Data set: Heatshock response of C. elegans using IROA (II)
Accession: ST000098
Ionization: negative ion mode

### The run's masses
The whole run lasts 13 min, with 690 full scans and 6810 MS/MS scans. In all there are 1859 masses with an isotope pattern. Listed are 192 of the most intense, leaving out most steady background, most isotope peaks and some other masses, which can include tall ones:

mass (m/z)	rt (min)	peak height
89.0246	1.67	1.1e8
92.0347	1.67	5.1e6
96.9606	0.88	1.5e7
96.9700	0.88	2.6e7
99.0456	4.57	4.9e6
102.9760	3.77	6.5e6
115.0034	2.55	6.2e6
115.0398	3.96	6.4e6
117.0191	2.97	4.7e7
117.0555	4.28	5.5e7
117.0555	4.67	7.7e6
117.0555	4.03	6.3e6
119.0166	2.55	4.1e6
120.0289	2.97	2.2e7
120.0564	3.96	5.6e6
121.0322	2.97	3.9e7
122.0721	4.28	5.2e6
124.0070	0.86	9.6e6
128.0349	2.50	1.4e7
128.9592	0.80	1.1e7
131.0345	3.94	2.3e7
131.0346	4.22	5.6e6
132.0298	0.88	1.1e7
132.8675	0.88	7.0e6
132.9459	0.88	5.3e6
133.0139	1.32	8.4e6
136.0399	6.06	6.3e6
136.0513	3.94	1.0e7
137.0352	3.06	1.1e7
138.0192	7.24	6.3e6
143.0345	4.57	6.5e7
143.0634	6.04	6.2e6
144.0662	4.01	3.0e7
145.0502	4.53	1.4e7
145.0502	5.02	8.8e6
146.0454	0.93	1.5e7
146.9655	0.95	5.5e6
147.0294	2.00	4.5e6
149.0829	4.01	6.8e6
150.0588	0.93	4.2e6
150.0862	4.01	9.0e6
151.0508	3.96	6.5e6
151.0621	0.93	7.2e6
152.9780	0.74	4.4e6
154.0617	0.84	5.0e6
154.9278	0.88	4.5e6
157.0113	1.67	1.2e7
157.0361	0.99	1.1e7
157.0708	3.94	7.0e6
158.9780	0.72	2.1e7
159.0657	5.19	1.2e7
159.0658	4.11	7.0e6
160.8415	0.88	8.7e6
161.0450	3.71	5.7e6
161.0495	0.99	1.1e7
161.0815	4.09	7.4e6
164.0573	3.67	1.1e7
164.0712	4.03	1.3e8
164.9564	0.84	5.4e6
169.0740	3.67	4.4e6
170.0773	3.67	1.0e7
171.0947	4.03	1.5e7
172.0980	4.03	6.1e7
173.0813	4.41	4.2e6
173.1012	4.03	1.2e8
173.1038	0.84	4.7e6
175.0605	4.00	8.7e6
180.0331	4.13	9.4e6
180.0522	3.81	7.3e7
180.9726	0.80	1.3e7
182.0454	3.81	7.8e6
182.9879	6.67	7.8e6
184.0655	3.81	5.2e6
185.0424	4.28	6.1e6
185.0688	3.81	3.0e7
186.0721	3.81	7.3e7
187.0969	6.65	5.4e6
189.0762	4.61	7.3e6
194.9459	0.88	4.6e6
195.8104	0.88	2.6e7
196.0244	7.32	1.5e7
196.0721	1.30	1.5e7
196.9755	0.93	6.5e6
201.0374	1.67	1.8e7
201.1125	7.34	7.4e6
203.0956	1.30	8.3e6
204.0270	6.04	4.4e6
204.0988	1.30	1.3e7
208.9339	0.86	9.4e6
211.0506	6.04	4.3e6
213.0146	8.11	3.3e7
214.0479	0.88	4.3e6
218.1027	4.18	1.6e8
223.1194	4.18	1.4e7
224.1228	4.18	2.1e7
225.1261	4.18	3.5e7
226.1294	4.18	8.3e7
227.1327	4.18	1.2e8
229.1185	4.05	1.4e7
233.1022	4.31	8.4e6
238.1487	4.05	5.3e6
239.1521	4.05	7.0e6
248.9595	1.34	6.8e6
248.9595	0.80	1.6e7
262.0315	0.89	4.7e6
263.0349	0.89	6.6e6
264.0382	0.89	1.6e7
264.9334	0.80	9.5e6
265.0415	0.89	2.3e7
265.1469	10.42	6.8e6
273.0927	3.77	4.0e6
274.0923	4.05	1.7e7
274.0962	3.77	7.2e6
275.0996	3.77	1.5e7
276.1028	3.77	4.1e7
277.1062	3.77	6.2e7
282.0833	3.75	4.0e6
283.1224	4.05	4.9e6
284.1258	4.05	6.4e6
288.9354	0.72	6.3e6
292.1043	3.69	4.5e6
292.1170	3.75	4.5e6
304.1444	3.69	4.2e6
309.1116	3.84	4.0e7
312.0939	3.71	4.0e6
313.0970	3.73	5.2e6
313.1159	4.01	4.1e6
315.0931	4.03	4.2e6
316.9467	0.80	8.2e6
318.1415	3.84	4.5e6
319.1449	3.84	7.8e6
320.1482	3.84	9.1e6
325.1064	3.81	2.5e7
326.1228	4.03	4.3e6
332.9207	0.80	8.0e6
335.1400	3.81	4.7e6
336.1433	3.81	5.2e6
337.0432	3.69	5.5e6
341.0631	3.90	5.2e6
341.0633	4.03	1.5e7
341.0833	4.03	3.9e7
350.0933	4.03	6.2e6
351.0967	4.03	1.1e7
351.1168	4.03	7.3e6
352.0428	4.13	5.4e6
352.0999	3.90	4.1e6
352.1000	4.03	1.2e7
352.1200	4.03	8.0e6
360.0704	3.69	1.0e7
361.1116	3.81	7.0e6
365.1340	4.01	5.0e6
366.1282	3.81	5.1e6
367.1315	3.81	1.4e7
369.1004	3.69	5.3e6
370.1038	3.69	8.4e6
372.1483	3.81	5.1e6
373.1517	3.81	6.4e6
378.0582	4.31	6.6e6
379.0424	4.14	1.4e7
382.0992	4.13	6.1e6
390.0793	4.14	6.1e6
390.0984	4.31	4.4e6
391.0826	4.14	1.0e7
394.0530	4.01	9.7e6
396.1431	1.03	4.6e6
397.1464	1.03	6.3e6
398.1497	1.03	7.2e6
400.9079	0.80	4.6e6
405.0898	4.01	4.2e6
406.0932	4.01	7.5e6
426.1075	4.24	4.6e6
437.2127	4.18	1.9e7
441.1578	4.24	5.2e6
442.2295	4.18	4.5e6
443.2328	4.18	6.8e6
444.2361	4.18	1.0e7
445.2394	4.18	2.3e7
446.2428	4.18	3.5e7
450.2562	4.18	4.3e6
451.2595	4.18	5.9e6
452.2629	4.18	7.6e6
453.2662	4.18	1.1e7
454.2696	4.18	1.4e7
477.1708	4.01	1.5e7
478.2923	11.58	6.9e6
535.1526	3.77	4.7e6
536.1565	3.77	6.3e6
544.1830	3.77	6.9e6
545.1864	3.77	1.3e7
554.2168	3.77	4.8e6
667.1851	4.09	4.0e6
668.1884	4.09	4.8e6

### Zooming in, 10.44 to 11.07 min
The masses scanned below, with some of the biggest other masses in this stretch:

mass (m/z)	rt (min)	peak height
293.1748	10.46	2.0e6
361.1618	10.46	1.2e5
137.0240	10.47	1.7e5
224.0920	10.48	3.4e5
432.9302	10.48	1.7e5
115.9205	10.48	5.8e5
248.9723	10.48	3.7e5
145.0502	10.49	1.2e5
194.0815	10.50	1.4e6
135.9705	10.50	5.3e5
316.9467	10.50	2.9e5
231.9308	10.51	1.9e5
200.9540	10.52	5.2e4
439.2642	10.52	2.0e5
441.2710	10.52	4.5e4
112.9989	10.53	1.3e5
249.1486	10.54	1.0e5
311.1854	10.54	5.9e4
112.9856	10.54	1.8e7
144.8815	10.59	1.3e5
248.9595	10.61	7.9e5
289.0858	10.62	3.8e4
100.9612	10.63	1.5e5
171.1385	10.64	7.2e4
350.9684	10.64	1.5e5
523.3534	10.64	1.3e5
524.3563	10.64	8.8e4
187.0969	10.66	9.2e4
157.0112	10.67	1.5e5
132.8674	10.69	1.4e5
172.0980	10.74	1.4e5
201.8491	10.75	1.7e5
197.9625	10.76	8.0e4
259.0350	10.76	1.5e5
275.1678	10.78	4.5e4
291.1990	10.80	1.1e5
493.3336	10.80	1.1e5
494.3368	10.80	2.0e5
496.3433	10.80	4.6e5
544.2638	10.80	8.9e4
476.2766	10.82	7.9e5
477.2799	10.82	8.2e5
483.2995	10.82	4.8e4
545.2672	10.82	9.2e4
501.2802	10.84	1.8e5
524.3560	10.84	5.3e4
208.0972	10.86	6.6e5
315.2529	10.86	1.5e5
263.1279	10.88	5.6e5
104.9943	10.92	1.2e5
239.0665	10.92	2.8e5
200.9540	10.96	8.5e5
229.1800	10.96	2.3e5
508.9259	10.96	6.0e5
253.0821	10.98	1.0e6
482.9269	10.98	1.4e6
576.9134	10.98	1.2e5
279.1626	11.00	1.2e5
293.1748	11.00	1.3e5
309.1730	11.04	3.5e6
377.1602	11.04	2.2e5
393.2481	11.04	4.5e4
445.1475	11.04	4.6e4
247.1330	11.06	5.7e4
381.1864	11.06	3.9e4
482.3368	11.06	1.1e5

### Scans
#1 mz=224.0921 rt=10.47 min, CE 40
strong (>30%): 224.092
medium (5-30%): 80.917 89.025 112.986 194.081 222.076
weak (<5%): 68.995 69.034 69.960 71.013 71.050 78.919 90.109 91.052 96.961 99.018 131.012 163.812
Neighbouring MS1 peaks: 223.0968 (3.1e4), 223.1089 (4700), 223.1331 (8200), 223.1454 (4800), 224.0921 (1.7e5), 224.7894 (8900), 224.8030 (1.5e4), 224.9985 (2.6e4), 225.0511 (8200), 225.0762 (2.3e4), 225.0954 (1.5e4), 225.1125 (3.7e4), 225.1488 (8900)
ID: Likely formula C11H15NO4 ([M-H]-, ion C11H14NO4-).

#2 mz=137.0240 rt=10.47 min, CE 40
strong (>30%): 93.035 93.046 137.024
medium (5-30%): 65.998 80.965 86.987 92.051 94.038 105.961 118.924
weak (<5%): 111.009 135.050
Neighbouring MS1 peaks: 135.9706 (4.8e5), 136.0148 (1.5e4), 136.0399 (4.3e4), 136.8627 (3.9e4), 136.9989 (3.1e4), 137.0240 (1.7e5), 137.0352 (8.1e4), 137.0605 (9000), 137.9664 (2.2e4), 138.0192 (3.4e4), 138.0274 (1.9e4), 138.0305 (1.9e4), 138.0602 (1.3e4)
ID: The ion is C7H5O3-. The spectrum may be mixed.

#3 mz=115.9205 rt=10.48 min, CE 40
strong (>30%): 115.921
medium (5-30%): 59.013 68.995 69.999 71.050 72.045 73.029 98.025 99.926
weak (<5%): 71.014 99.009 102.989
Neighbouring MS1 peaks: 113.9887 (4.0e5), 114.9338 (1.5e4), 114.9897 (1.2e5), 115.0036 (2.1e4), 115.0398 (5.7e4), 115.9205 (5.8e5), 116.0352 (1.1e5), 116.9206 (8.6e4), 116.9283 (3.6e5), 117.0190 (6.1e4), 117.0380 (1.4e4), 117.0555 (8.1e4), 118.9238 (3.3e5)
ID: Unknown.

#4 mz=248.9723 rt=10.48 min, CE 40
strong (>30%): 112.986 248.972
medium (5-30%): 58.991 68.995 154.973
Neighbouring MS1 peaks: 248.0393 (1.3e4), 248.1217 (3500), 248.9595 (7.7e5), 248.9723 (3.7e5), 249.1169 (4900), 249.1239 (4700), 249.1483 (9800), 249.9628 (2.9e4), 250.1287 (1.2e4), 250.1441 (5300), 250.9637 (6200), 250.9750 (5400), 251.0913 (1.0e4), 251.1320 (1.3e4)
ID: Likely inorganic or metal-containing ion. A better scan would help confirm this. The spectrum may be mixed.

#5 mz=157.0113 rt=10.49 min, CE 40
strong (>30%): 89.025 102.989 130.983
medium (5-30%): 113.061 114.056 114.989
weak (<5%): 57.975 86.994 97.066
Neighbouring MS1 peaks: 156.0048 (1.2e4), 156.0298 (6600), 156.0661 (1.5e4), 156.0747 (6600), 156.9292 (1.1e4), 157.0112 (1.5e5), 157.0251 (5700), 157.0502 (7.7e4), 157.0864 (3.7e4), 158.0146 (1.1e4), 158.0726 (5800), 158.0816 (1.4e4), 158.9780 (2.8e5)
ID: No confident match or formula.

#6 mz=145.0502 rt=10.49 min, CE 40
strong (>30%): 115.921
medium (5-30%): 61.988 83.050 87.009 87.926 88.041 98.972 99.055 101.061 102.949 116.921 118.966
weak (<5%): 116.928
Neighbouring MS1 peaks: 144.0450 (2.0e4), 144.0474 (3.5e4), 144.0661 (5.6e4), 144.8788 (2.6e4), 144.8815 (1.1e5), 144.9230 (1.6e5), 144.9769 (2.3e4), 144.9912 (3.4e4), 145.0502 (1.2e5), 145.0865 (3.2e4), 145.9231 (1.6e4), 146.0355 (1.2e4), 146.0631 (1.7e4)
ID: Best ion formula, uncertain: C6H9O4-. Some main peaks are unassigned, so the spectrum may be mixed. The spectrum may be mixed.

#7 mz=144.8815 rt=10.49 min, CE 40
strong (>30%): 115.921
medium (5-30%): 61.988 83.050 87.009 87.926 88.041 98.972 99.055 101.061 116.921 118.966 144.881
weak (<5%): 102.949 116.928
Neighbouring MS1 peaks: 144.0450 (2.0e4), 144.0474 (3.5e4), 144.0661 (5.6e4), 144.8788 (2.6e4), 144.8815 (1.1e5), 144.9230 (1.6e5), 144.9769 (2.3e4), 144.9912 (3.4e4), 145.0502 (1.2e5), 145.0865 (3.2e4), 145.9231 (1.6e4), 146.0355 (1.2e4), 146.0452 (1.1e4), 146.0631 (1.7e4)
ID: Unassigned. The spectrum may be mixed.

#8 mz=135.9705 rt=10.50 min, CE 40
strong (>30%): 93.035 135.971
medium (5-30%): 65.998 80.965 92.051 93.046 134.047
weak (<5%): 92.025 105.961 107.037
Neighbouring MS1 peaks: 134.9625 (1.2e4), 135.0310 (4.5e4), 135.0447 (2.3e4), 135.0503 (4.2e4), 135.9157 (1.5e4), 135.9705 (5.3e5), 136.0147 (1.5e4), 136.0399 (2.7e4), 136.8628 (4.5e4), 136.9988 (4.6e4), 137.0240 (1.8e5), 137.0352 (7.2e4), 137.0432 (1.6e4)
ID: Likely formula C2H3NO4S ([M-H]-, ion C2H2NO4S-).

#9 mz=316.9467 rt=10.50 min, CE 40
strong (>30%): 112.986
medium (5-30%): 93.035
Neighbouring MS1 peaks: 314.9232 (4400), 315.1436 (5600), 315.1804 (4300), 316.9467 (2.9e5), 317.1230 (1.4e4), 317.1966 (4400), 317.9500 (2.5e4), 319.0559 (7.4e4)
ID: Likely inorganic or metal-containing ion.

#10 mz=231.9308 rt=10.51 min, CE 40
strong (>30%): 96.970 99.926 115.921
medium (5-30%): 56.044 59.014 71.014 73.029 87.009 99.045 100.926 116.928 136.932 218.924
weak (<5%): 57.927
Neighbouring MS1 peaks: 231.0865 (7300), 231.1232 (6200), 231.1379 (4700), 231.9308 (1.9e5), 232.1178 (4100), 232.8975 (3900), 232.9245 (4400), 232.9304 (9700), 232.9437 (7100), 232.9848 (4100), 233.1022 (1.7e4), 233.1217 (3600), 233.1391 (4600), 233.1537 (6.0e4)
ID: Likely inorganic or metal-containing ion.

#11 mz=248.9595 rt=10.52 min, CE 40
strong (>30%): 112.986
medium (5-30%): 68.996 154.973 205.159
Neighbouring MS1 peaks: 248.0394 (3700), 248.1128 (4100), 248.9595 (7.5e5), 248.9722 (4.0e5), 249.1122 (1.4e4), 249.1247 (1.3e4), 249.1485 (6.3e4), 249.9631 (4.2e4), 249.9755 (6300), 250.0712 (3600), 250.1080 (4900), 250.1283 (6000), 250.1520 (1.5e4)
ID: Likely inorganic or metal-containing ion.

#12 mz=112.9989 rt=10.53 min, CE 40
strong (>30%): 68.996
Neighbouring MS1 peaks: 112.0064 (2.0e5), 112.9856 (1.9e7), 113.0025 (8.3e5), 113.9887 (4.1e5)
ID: Best ion formula, uncertain: C3HN2O3-. A better scan would help confirm this. Some main peaks are unassigned, so the spectrum may be mixed. The spectrum may be mixed.

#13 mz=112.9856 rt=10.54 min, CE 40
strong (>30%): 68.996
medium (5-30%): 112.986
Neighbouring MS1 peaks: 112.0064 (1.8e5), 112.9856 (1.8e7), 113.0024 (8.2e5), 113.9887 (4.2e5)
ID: [M-H]- of C2HF3O2, probably Trifluoroacetic acid, O=C(O)C(F)(F)F. A better scan would help confirm this.
Chance of each structure for C2HF3O2 [M-H]-: Trifluoroacetic acid, O=C(O)C(F)(F)F 0.77 | other 0.23
Peaks: 112.986 C2F3O2- precursor | 68.996 CF3- loss of CO2

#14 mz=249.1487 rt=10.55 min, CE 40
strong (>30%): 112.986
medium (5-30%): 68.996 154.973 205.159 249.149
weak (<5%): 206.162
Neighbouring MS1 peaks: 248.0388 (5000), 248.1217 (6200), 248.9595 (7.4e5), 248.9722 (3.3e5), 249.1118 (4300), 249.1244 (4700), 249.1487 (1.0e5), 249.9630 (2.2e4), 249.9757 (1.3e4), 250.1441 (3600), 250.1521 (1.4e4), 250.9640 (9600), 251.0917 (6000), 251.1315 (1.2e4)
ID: Likely formula C15H22O3 ([M-H]-, ion C15H21O3-). Some main peaks are unassigned, so the spectrum may be mixed. The spectrum may be mixed.

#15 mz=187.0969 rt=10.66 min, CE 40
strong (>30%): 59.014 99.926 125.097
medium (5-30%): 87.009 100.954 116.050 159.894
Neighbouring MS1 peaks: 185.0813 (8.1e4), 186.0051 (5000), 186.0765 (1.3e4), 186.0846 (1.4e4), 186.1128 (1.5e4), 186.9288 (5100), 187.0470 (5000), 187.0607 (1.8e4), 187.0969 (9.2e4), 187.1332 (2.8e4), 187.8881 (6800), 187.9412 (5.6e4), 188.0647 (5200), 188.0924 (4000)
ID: The ion is C9H15O4-.
Peaks: 125.097 C8H13O- loss of CH2O3 | 87.009 C3H3O3- loss of C6H12O | 59.014 C2H3O2- loss of C7H12O2

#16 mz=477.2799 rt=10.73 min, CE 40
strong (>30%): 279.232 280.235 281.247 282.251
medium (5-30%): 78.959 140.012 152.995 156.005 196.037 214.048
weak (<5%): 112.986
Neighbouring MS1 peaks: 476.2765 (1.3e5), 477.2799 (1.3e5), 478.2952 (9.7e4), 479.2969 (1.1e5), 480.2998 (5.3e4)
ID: Best ion formula, uncertain: C23H43NO7P-. What was isolated is the M+1 isotope of that ion.

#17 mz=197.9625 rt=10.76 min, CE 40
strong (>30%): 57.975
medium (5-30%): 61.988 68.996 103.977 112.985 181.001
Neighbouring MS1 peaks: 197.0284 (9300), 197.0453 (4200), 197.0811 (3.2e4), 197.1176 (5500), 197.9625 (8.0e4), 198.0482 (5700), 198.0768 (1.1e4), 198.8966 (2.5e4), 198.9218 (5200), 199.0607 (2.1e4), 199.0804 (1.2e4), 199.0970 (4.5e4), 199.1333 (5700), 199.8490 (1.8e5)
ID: Likely inorganic or metal-containing ion.

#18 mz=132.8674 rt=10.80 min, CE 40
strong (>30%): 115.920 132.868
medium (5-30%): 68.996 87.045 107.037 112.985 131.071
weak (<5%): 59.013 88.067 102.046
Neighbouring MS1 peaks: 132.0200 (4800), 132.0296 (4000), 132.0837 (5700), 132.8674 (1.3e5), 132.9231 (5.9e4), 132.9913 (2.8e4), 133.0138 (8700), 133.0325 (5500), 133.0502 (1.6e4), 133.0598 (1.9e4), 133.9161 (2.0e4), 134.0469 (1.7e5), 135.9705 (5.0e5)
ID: Unassigned. The spectrum may be mixed.

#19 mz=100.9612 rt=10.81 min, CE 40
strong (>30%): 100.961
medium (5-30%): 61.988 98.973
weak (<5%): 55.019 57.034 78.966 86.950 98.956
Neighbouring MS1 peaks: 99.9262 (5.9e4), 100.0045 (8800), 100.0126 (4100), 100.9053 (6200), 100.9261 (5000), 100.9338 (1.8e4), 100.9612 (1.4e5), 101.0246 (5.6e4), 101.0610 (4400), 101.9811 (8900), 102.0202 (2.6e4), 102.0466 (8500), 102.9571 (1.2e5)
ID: No annotation.

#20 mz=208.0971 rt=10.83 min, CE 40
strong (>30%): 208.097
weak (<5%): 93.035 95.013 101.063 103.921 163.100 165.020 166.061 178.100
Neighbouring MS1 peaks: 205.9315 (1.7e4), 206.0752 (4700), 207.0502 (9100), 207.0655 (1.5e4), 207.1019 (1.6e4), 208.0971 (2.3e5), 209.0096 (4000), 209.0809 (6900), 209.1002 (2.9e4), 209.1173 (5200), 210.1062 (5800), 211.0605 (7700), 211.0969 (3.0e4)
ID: Likely formula C11H15NO3 ([M-H]-, ion C11H14NO3-).

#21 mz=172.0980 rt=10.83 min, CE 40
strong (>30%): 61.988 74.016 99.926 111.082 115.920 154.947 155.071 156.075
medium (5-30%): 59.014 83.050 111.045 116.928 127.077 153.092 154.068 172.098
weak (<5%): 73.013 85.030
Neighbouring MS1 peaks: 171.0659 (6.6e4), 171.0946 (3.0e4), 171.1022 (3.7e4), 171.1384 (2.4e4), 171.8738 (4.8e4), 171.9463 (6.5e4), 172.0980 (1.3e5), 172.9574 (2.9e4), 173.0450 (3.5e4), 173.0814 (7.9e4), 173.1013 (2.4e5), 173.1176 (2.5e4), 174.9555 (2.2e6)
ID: Losses from the precursor: NH3 to 155.071. The spectrum may be mixed.

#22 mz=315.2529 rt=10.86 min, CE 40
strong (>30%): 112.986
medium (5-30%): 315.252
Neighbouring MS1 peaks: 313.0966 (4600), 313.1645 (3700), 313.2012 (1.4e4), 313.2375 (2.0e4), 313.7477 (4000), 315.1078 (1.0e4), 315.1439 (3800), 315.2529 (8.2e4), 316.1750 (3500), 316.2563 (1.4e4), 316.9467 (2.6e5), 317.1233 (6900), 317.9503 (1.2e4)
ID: Best ion formula, uncertain: C18H35O4-. Some main peaks are unassigned, so the spectrum may be mixed.

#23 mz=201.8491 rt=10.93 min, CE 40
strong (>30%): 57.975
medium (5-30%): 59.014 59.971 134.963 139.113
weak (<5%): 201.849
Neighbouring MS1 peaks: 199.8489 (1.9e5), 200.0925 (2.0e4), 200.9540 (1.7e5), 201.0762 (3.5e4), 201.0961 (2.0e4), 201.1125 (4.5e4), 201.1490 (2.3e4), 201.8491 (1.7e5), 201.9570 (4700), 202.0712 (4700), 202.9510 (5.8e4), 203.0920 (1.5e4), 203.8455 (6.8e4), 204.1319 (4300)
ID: Likely inorganic or metal-containing ion.

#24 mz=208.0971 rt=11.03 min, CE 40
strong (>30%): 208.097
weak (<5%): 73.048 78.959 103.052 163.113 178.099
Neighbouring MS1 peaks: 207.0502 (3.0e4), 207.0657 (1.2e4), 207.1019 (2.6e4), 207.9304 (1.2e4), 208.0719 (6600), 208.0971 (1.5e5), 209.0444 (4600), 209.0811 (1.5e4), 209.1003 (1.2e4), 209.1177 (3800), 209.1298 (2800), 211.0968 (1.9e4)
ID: Best ion formula, uncertain: C11H14NO3-. A better scan would help confirm this.

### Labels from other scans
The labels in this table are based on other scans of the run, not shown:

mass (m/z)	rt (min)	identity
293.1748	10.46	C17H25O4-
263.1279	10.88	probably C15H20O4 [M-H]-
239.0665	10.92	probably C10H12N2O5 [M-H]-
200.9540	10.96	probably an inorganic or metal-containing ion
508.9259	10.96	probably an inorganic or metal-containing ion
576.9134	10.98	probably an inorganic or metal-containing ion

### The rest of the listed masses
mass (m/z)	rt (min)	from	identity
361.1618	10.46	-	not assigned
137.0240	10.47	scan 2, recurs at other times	probably C7H5O3- (the spectrum may be mixed) (perhaps background, or a peak's tail)
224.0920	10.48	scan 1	probably C11H15NO4 [M-H]-
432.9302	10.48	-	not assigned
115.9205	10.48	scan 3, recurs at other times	not assigned (perhaps background, or a peak's tail)
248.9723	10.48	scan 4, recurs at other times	probably an inorganic or metal-containing ion (perhaps background, or a peak's tail)
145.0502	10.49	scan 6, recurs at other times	tentatively C6H9O4- (the spectrum may be mixed) (perhaps background, or a peak's tail)
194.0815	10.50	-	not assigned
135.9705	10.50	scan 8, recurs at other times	probably C2H3NO4S [M-H]- (perhaps background, or a peak's tail)
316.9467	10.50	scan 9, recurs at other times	probably an inorganic or metal-containing ion (perhaps background, or a peak's tail)
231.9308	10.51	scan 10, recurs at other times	probably an inorganic or metal-containing ion (perhaps background, or a peak's tail)
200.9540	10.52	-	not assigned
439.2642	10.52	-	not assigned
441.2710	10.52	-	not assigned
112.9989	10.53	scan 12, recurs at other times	tentatively C3HN2O3- (the spectrum may be mixed) (perhaps background, or a peak's tail)
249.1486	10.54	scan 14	probably C15H22O3 [M-H]- (the spectrum may be mixed)
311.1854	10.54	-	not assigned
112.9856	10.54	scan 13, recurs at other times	likely Trifluoroacetic acid, C2HF3O2 [M-H]-, usually a lab contaminant (perhaps background, or a peak's tail)
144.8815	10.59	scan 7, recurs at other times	not assigned (perhaps background, or a peak's tail)
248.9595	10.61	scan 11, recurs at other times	probably an inorganic or metal-containing ion (perhaps background, or a peak's tail)
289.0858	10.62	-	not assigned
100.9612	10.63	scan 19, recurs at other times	not assigned (perhaps background, or a peak's tail)
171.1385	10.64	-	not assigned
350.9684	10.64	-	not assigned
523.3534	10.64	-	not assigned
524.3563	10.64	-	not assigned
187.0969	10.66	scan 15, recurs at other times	C9H15O4- (perhaps background, or a peak's tail)
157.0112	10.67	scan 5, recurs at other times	not assigned (perhaps background, or a peak's tail)
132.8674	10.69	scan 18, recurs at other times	not assigned (perhaps background, or a peak's tail)
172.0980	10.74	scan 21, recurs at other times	not assigned (perhaps background, or a peak's tail)
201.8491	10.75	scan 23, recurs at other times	probably an inorganic or metal-containing ion (perhaps background, or a peak's tail)
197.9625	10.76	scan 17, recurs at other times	probably an inorganic or metal-containing ion (perhaps background, or a peak's tail)
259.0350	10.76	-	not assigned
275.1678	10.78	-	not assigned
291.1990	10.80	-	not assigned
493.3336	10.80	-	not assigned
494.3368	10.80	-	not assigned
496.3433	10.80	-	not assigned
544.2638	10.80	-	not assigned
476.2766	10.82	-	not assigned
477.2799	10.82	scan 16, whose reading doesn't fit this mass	not assigned
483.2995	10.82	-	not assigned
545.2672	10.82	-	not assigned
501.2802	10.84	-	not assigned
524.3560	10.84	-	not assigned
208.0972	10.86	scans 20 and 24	probably C11H15NO3 [M-H]-
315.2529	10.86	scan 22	tentatively C18H35O4- (the spectrum may be mixed)
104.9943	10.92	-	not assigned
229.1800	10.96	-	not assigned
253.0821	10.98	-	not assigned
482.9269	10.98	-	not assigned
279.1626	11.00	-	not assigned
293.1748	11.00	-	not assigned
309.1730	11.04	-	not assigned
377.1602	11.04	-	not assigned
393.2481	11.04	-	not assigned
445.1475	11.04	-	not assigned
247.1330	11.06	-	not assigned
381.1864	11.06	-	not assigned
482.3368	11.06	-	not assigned